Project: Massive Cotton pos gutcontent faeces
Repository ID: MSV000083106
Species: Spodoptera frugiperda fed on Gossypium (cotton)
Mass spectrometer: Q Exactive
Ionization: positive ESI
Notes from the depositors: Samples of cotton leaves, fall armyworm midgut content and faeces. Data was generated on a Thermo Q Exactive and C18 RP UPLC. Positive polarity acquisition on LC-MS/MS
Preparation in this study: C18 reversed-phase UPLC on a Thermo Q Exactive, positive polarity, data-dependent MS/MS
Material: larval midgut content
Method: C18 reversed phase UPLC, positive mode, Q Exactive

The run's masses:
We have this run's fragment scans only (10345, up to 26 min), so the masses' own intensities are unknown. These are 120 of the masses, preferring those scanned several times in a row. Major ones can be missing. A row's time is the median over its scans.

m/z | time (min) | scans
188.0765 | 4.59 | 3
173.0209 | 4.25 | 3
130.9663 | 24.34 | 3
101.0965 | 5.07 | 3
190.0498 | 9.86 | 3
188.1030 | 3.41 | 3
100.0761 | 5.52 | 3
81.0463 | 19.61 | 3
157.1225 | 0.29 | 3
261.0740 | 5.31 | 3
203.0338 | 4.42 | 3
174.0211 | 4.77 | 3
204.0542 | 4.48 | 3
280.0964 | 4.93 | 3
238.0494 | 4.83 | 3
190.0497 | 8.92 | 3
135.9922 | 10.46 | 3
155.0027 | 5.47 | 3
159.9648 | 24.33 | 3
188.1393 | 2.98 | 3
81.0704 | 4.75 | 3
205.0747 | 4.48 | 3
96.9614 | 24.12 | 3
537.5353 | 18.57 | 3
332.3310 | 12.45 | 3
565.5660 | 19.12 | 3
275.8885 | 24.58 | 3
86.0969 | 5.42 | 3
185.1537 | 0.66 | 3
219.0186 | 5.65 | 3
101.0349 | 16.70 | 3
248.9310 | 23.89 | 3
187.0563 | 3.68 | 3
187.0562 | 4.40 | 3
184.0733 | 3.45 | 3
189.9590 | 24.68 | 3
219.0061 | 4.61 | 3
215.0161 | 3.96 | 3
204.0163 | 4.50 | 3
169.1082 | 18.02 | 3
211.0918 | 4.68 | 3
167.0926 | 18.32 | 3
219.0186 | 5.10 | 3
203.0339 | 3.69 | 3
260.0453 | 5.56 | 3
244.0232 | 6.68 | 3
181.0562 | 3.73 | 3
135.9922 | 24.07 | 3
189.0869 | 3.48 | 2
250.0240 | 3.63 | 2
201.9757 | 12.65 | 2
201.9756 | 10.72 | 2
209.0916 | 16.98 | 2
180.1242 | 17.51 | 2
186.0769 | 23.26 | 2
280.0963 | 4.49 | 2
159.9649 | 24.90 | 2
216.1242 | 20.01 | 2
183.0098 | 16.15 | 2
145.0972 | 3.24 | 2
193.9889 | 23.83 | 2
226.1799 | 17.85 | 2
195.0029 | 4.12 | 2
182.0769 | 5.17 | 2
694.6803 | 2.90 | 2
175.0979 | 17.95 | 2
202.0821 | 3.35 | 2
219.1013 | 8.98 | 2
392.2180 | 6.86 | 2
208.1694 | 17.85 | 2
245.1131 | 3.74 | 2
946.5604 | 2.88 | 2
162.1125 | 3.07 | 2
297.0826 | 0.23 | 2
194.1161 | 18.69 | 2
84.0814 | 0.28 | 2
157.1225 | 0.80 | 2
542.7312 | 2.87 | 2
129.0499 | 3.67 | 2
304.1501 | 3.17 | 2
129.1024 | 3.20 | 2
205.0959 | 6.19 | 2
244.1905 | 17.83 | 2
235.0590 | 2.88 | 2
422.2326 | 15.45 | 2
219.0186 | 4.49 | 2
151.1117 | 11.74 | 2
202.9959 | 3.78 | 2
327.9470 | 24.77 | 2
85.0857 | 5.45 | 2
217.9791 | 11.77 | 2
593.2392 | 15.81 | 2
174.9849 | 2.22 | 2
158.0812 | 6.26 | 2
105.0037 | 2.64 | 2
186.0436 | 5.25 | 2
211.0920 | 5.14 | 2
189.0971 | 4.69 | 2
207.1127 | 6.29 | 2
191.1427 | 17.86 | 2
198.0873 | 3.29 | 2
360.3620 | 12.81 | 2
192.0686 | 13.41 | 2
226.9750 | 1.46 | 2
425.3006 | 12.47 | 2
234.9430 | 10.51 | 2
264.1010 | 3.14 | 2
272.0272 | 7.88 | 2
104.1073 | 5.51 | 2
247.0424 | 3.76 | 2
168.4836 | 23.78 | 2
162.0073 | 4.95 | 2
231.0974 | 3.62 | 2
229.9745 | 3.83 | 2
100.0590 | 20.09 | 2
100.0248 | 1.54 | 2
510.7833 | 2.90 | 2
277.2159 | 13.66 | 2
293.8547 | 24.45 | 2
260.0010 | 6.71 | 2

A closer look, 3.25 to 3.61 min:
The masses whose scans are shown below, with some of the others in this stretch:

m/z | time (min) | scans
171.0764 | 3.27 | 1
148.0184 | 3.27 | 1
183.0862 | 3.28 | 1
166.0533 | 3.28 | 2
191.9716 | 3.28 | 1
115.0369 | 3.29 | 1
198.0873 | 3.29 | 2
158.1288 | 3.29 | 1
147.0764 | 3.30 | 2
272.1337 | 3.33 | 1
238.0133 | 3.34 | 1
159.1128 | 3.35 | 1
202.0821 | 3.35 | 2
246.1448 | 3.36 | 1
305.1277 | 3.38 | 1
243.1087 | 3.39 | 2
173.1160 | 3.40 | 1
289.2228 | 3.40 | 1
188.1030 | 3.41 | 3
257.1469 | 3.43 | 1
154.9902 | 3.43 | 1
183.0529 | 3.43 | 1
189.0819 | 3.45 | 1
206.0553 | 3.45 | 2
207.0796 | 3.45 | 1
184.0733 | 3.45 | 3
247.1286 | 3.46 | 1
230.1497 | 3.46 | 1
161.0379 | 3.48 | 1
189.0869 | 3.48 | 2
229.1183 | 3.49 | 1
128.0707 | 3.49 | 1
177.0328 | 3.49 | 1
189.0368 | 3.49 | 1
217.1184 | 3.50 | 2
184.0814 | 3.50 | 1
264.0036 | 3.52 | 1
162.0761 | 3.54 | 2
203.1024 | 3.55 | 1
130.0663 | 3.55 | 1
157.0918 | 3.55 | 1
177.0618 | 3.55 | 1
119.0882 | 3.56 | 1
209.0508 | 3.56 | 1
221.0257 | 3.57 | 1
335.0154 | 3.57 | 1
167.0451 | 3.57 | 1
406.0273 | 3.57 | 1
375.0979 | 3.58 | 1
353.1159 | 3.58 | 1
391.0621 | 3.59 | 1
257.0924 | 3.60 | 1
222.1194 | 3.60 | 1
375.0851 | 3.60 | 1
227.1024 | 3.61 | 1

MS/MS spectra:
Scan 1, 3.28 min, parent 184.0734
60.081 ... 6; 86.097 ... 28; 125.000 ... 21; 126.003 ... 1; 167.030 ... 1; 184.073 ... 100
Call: Ion formula C5H15NO4P+; adduct and structure open.
Peak assignments:
- m/z 60.081 C3H10N+
- m/z 86.097 C5H12N+ (H3PO4 lost)
- m/z 125.000 C2H6O4P+ (C3H9N lost)
- m/z 184.073 C5H15NO4P+ precursor

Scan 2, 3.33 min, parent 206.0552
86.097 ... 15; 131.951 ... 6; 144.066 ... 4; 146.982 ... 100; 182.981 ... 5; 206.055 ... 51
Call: [M+Na]+ of C5H14NO4P; a weak lead is Phosphocholine, C[N+](C)(C)CCOP(=O)([O-])O or something close to it.
Peak assignments:
- m/z 86.097 C5H12N+
- m/z 146.982 C2H5NaO4P+ (C3H9N lost)
- m/z 206.055 C5H14NNaO4P+ precursor
Candidates for C5H14NO4P [M+Na]+, with the chance of each:
- 0.39 Phosphocholine, C[N+](C)(C)CCOP(=O)([O-])O
- 0.61 other

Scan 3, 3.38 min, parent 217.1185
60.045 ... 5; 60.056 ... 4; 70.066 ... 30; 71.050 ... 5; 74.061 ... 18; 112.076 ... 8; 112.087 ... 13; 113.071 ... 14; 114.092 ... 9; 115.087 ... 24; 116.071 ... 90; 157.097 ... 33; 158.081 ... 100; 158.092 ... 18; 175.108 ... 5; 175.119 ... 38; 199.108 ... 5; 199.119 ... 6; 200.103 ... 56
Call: C9H17N2O4+; most likely C9H16N2O4 as [M+H]+. No structure assigned. Likely class: Carboxylic acids and derivatives.
Peak assignments:
- m/z 60.045 C2H6NO+
- m/z 70.066 C4H8N+
- m/z 71.050 C4H7O+
- m/z 74.061 C3H8NO+
- m/z 112.076 C6H10NO+
- m/z 113.071 C5H9N2O+
- m/z 114.092 C6H12NO+
- m/z 115.087 C5H11N2O+
- m/z 116.071 C5H10NO2+
- m/z 157.097 C7H13N2O2+ (C2H4O2 lost)
- m/z 158.081 C7H12NO3+ (C2H5NO lost)
- m/z 175.108 C7H15N2O3+ (C2H2O lost)
- m/z 199.108 C9H15N2O3+ (H2O lost)
Candidates for C9H16N2O4 [M+H]+, with the chance of each:
- 0.12 2,5-Bis(acetylamino)pentanoic acid, CC(=O)NCCCC(NC(C)=O)C(=O)O
- 0.04 5-amino-2-(diacetylamino)pentanoic acid, CC(=O)N(C(C)=O)C(CCCN)C(=O)O
- 0.84 other

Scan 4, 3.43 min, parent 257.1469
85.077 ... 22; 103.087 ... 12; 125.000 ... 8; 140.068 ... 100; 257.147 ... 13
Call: By mass alone: 103.087 C4H11N2O+, 85.077 C4H9N2+. No confident formula. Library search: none.

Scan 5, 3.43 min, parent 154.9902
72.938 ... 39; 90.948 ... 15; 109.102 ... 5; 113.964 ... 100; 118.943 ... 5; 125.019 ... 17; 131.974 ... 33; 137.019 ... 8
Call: Reads as inorganic or metal-containing ion.

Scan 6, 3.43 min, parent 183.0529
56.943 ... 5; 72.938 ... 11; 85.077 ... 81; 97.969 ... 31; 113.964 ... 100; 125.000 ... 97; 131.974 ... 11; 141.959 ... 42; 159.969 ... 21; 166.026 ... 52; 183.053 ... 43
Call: Tentative composition C4H12N2O4P+.
Peak assignments:
- m/z 85.077 C4H9N2+ (H3PO4 lost)
- m/z 125.000 C2H6O4P+ (C2H6N2 lost)
- m/z 166.026 C4H9NO4P+ (NH3 lost)
- m/z 183.053 C4H12N2O4P+ precursor
Candidates for C4H11N2O4P [M+H]+, with the chance of each:
- 0.12 CC(N)=NCCOP(=O)(O)O (in silico)
- 0.88 other

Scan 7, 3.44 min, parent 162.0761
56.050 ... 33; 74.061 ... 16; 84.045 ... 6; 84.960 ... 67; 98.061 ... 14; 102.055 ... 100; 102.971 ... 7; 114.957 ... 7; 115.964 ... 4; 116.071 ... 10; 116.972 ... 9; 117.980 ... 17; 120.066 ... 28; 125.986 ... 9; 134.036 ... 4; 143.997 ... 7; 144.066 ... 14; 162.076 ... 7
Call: C6H12NO4+; most likely C6H11NO4 as [M+H]+. No structure assigned.
Peak assignments:
- m/z 56.050 C3H6N+
- m/z 74.061 C3H8NO+ (C3H4O3 lost)
- m/z 84.045 C4H6NO+ (C2H6O3 lost)
- m/z 98.061 C5H8NO+ (CH2O2 + H2O lost)
- m/z 102.055 C4H8NO2+ (C2H4O2 lost)
- m/z 116.071 C5H10NO2+ (CH2O2 lost)
- m/z 120.066 C4H10NO3+ (C2H2O lost)
- m/z 144.066 C6H10NO3+ (H2O lost)
- m/z 162.076 C6H12NO4+ precursor
Candidates for C6H11NO4 [M+H]+, with the chance of each:
- 0.15 N-acetyl-threonine, CC(=O)NC(C(=O)O)C(C)O
- 0.05 O-acetyl-threonine, CC(=O)OC(C)C(N)C(=O)O
- 0.80 other

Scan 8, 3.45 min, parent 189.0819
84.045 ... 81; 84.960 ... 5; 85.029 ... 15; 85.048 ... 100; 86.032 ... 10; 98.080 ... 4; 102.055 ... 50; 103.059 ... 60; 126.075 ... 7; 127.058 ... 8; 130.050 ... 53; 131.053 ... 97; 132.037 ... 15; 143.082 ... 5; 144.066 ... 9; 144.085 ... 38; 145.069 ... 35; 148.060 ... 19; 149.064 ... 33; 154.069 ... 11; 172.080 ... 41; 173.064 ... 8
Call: By mass alone: 84.045 C4H6NO+. Possible markers: 84.045 (glutamate or glutamine fragment). No confident formula. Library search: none.

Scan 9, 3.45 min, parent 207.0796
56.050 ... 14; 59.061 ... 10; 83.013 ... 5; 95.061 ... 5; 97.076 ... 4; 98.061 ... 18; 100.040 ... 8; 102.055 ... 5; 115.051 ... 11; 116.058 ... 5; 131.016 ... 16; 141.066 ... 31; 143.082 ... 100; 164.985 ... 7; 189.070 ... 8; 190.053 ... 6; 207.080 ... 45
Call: C7H15N2O3S+; most likely C7H14N2O3S as [M+H]+. No structure assigned. Likely class: Carboxylic acids and derivatives.
Peak assignments:
- m/z 56.050 C3H6N+
- m/z 59.061 C2H7N2+
- m/z 83.013 C4H3O2+
- m/z 95.061 C5H7N2+
- m/z 97.076 C5H9N2+
- m/z 98.061 C5H8NO+
- m/z 100.040 C4H6NO2+
- m/z 102.055 C4H8NO2+
- m/z 115.051 C4H7N2O2+ (C3H8OS lost)
- m/z 131.016 C5H7O2S+ (C2H8N2O lost)
- m/z 141.066 C6H9N2O2+
- m/z 143.082 C6H11N2O2+ (CH4OS lost)
- m/z 189.070 C7H13N2O2S+ (H2O lost)
- m/z 190.053 C7H12NO3S+ (NH3 lost)
- m/z 207.080 C7H15N2O3S+ precursor

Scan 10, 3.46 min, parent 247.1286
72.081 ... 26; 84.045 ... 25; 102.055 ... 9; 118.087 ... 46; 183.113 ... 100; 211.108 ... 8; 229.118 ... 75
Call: [M+H]+ of C10H18N2O5; a weak lead is H-glu-val-oh, CC(C)C(NC(=O)C(N)CCC(=O)O)C(=O)O or something close to it.
Peak assignments:
- m/z 72.081 C4H10N+
- m/z 84.045 C4H6NO+
- m/z 102.055 C4H8NO2+
- m/z 118.087 C5H12NO2+
- m/z 183.113 C9H15N2O2+ (CH2O2 + H2O lost)
- m/z 211.108 C10H15N2O3+ (2 H2O lost)
- m/z 229.118 C10H17N2O4+ (H2O lost)

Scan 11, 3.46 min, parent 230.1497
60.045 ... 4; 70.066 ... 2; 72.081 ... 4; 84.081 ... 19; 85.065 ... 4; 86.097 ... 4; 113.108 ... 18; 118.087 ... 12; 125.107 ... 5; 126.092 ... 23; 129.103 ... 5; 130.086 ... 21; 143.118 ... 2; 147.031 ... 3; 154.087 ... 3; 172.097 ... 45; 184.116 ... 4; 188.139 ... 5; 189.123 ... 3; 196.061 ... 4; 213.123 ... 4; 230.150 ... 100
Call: C10H20N3O3+; most likely C10H19N3O3 as [M+H]+. No structure assigned.
Peak assignments:
- m/z 60.045 C2H6NO+
- m/z 70.066 C4H8N+
- m/z 72.081 C4H10N+
- m/z 84.081 C5H10N+
- m/z 85.065 C5H9O+
- m/z 86.097 C5H12N+
- m/z 113.108 C6H13N2+
- m/z 118.087 C5H12NO2+
- m/z 125.107 C7H13N2+
- m/z 126.092 C7H12NO+
- m/z 129.103 C6H13N2O+
- m/z 130.086 C6H12NO2+
- m/z 143.118 C7H15N2O+ (C3H5NO2 lost)
- m/z 154.087 C8H12NO2+ (C2H8N2O lost)
- m/z 172.097 C8H14NO3+ (C2H6N2 lost)
- m/z 188.139 C8H18N3O2+ (C2H2O lost)
- m/z 189.123 C8H17N2O3+ (C2H3N lost)
- m/z 230.150 C10H20N3O3+ precursor
Candidates for C10H19N3O3 [M+H]+, with the chance of each:
- 0.18 CC(=N)NCCCCC(NC(C)=O)C(=O)O (in silico)
- 0.82 other

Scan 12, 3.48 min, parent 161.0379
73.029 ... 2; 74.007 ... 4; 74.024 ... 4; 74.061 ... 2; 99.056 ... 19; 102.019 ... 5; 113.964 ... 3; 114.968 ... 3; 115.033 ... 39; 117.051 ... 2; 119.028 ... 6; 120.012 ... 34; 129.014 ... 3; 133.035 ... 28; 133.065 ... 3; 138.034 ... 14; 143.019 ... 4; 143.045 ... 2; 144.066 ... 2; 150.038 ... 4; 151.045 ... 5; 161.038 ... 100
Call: Neutral losses: C2H2O to 119.028, CH2O2 to 115.033. By mass alone: 99.056 C4H7N2O+, 74.024 C2H4NO2+, 73.029 C3H5O2+. No confident formula. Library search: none.

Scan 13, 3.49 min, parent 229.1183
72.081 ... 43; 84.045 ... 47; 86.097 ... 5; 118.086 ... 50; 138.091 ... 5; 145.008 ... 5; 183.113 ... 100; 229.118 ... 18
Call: Ion formula C10H17N2O4+; adduct and structure open.
Peak assignments:
- m/z 72.081 C4H10N+
- m/z 84.045 C4H6NO+
- m/z 86.097 C5H12N+
- m/z 118.086 C5H12NO2+
- m/z 138.091 C8H12NO+ (C2H5NO3 lost)
- m/z 183.113 C9H15N2O2+ (CH2O2 lost)
- m/z 229.118 C10H17N2O4+ precursor

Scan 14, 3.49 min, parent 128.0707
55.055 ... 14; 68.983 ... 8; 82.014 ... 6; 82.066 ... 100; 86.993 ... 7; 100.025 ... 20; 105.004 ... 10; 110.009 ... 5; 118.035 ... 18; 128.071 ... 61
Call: C6H10NO2+; most likely C6H9NO2 as [M+H]+. No structure assigned.
Peak assignments:
- m/z 55.055 C4H7+ (C2H3NO2 lost)
- m/z 82.066 C5H8N+ (CH2O2 lost)
- m/z 128.071 C6H10NO2+ precursor

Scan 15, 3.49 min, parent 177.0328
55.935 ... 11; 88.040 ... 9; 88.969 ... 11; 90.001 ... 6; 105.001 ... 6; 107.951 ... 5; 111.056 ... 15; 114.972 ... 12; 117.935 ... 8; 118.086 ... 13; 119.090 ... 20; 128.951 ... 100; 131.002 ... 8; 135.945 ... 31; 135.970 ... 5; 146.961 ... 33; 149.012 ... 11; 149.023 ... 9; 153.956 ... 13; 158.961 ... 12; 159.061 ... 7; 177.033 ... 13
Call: By mass alone: 111.056 C5H7N2O+, 88.040 C3H6NO2+. No confident formula. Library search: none.

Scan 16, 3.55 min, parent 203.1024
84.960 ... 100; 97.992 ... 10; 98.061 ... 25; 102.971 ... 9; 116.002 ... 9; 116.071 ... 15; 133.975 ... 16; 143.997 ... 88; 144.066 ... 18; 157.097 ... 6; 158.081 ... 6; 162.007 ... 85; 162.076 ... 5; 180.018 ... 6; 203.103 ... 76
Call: Ion formula C8H15N2O4+; adduct and structure open. A better scan would help confirm this. Some main peaks are unassigned, so the spectrum may be mixed.

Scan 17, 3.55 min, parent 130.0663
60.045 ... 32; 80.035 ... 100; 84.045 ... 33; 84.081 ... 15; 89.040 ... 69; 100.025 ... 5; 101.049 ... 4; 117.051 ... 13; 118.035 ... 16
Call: No confident formula. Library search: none.

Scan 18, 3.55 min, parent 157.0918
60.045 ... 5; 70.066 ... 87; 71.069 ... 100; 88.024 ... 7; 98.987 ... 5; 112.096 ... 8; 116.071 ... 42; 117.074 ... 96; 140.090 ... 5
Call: No confident formula. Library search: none.

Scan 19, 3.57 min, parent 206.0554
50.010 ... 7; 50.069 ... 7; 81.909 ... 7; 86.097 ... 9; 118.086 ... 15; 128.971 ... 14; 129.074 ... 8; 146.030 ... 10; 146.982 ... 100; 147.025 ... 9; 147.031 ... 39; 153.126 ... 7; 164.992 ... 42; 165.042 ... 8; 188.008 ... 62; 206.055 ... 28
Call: Tentative composition C5H14NNaO4P+.

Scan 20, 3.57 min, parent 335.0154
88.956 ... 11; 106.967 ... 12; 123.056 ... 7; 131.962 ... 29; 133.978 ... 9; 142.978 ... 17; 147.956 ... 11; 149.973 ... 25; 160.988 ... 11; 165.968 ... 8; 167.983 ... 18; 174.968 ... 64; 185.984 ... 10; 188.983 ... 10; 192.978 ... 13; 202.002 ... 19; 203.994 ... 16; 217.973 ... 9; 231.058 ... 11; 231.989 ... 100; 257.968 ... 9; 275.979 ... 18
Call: By mass alone: 123.056 C6H7N2O+. Ranked ion formulas (unconfirmed): C10H9N4NaO6P+, score 0.12. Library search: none.

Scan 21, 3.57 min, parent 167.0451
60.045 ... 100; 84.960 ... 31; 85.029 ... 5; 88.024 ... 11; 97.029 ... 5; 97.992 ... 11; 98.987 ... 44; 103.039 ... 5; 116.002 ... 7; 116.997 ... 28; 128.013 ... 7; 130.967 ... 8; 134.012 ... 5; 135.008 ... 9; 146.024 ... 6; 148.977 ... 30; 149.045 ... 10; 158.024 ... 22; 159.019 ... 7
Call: By mass alone: 85.029 C4H5O2+, 60.045 C2H6NO+. No confident formula. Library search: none.

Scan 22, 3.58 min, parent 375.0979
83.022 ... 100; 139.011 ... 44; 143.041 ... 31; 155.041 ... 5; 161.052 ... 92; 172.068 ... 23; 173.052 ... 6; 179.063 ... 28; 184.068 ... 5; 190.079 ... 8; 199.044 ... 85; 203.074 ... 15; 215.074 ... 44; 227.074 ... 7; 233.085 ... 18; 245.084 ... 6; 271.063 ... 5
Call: Tentative composition C8H16N8NaO8+. A better scan would help confirm this.
Peak assignments:
- m/z 139.011 C3H4N2NaO3+

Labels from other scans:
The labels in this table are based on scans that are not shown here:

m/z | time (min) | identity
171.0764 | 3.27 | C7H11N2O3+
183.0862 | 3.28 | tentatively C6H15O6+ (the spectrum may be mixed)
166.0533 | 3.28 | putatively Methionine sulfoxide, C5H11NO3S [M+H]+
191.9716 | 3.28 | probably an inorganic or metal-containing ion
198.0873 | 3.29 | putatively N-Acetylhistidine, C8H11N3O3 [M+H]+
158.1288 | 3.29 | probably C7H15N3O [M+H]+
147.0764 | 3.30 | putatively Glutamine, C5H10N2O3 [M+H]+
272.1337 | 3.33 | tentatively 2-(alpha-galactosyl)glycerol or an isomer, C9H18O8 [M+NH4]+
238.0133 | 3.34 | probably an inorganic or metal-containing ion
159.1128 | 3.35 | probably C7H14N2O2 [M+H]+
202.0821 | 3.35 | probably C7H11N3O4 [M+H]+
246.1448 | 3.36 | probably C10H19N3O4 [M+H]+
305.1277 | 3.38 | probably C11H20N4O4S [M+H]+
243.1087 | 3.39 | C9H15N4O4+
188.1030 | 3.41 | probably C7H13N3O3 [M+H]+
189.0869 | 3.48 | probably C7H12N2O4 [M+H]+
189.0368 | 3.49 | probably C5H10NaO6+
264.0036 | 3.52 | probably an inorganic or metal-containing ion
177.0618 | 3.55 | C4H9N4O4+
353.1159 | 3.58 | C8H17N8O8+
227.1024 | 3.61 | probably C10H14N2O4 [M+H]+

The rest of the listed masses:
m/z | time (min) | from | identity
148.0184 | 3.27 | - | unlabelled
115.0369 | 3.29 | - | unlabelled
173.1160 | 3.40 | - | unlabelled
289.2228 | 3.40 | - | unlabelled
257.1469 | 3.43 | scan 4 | unlabelled
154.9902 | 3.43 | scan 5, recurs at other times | probably an inorganic or metal-containing ion (perhaps background, or a peak's tail)
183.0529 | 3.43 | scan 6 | tentatively C4H12N2O4P+
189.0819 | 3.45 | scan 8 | unlabelled
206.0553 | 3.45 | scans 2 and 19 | tentatively Phosphocholine or an isomer, C5H14NO4P [M+Na]+
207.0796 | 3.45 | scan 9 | probably C7H14N2O3S [M+H]+
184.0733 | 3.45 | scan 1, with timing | probably [M+H]+ of the molecule that gives 206.0553 (tentatively Phosphocholine or an isomer)
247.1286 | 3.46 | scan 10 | tentatively H-glu-val-oh or an isomer, C10H18N2O5 [M+H]+
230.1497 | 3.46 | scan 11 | probably C10H19N3O3 [M+H]+
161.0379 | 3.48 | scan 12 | unlabelled
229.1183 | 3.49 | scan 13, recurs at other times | C10H17N2O4+ (perhaps background, or a peak's tail)
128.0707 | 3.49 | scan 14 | probably C6H9NO2 [M+H]+
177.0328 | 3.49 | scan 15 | unlabelled
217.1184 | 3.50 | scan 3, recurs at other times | probably C9H16N2O4 [M+H]+ (perhaps background, or a peak's tail)
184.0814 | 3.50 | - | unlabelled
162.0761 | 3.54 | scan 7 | probably C6H11NO4 [M+H]+
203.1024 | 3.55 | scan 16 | probably C8H15N2O4+ (the spectrum may be mixed)
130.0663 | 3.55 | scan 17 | unlabelled
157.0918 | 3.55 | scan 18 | unlabelled
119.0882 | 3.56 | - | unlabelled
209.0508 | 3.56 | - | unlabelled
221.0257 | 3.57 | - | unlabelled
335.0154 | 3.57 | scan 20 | unlabelled
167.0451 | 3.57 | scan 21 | unlabelled
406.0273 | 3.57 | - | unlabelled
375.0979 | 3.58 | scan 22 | tentatively C8H16N8NaO8+
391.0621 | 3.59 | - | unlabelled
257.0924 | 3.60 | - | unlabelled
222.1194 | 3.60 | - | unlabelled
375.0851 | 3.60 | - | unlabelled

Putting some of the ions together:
- At 3.45 min, 2 masses probably come from one molecule, tentatively Phosphocholine or an isomer (C5H14NO4P): 206.0553 [M+Na]+ and 184.0733 [M+H]+.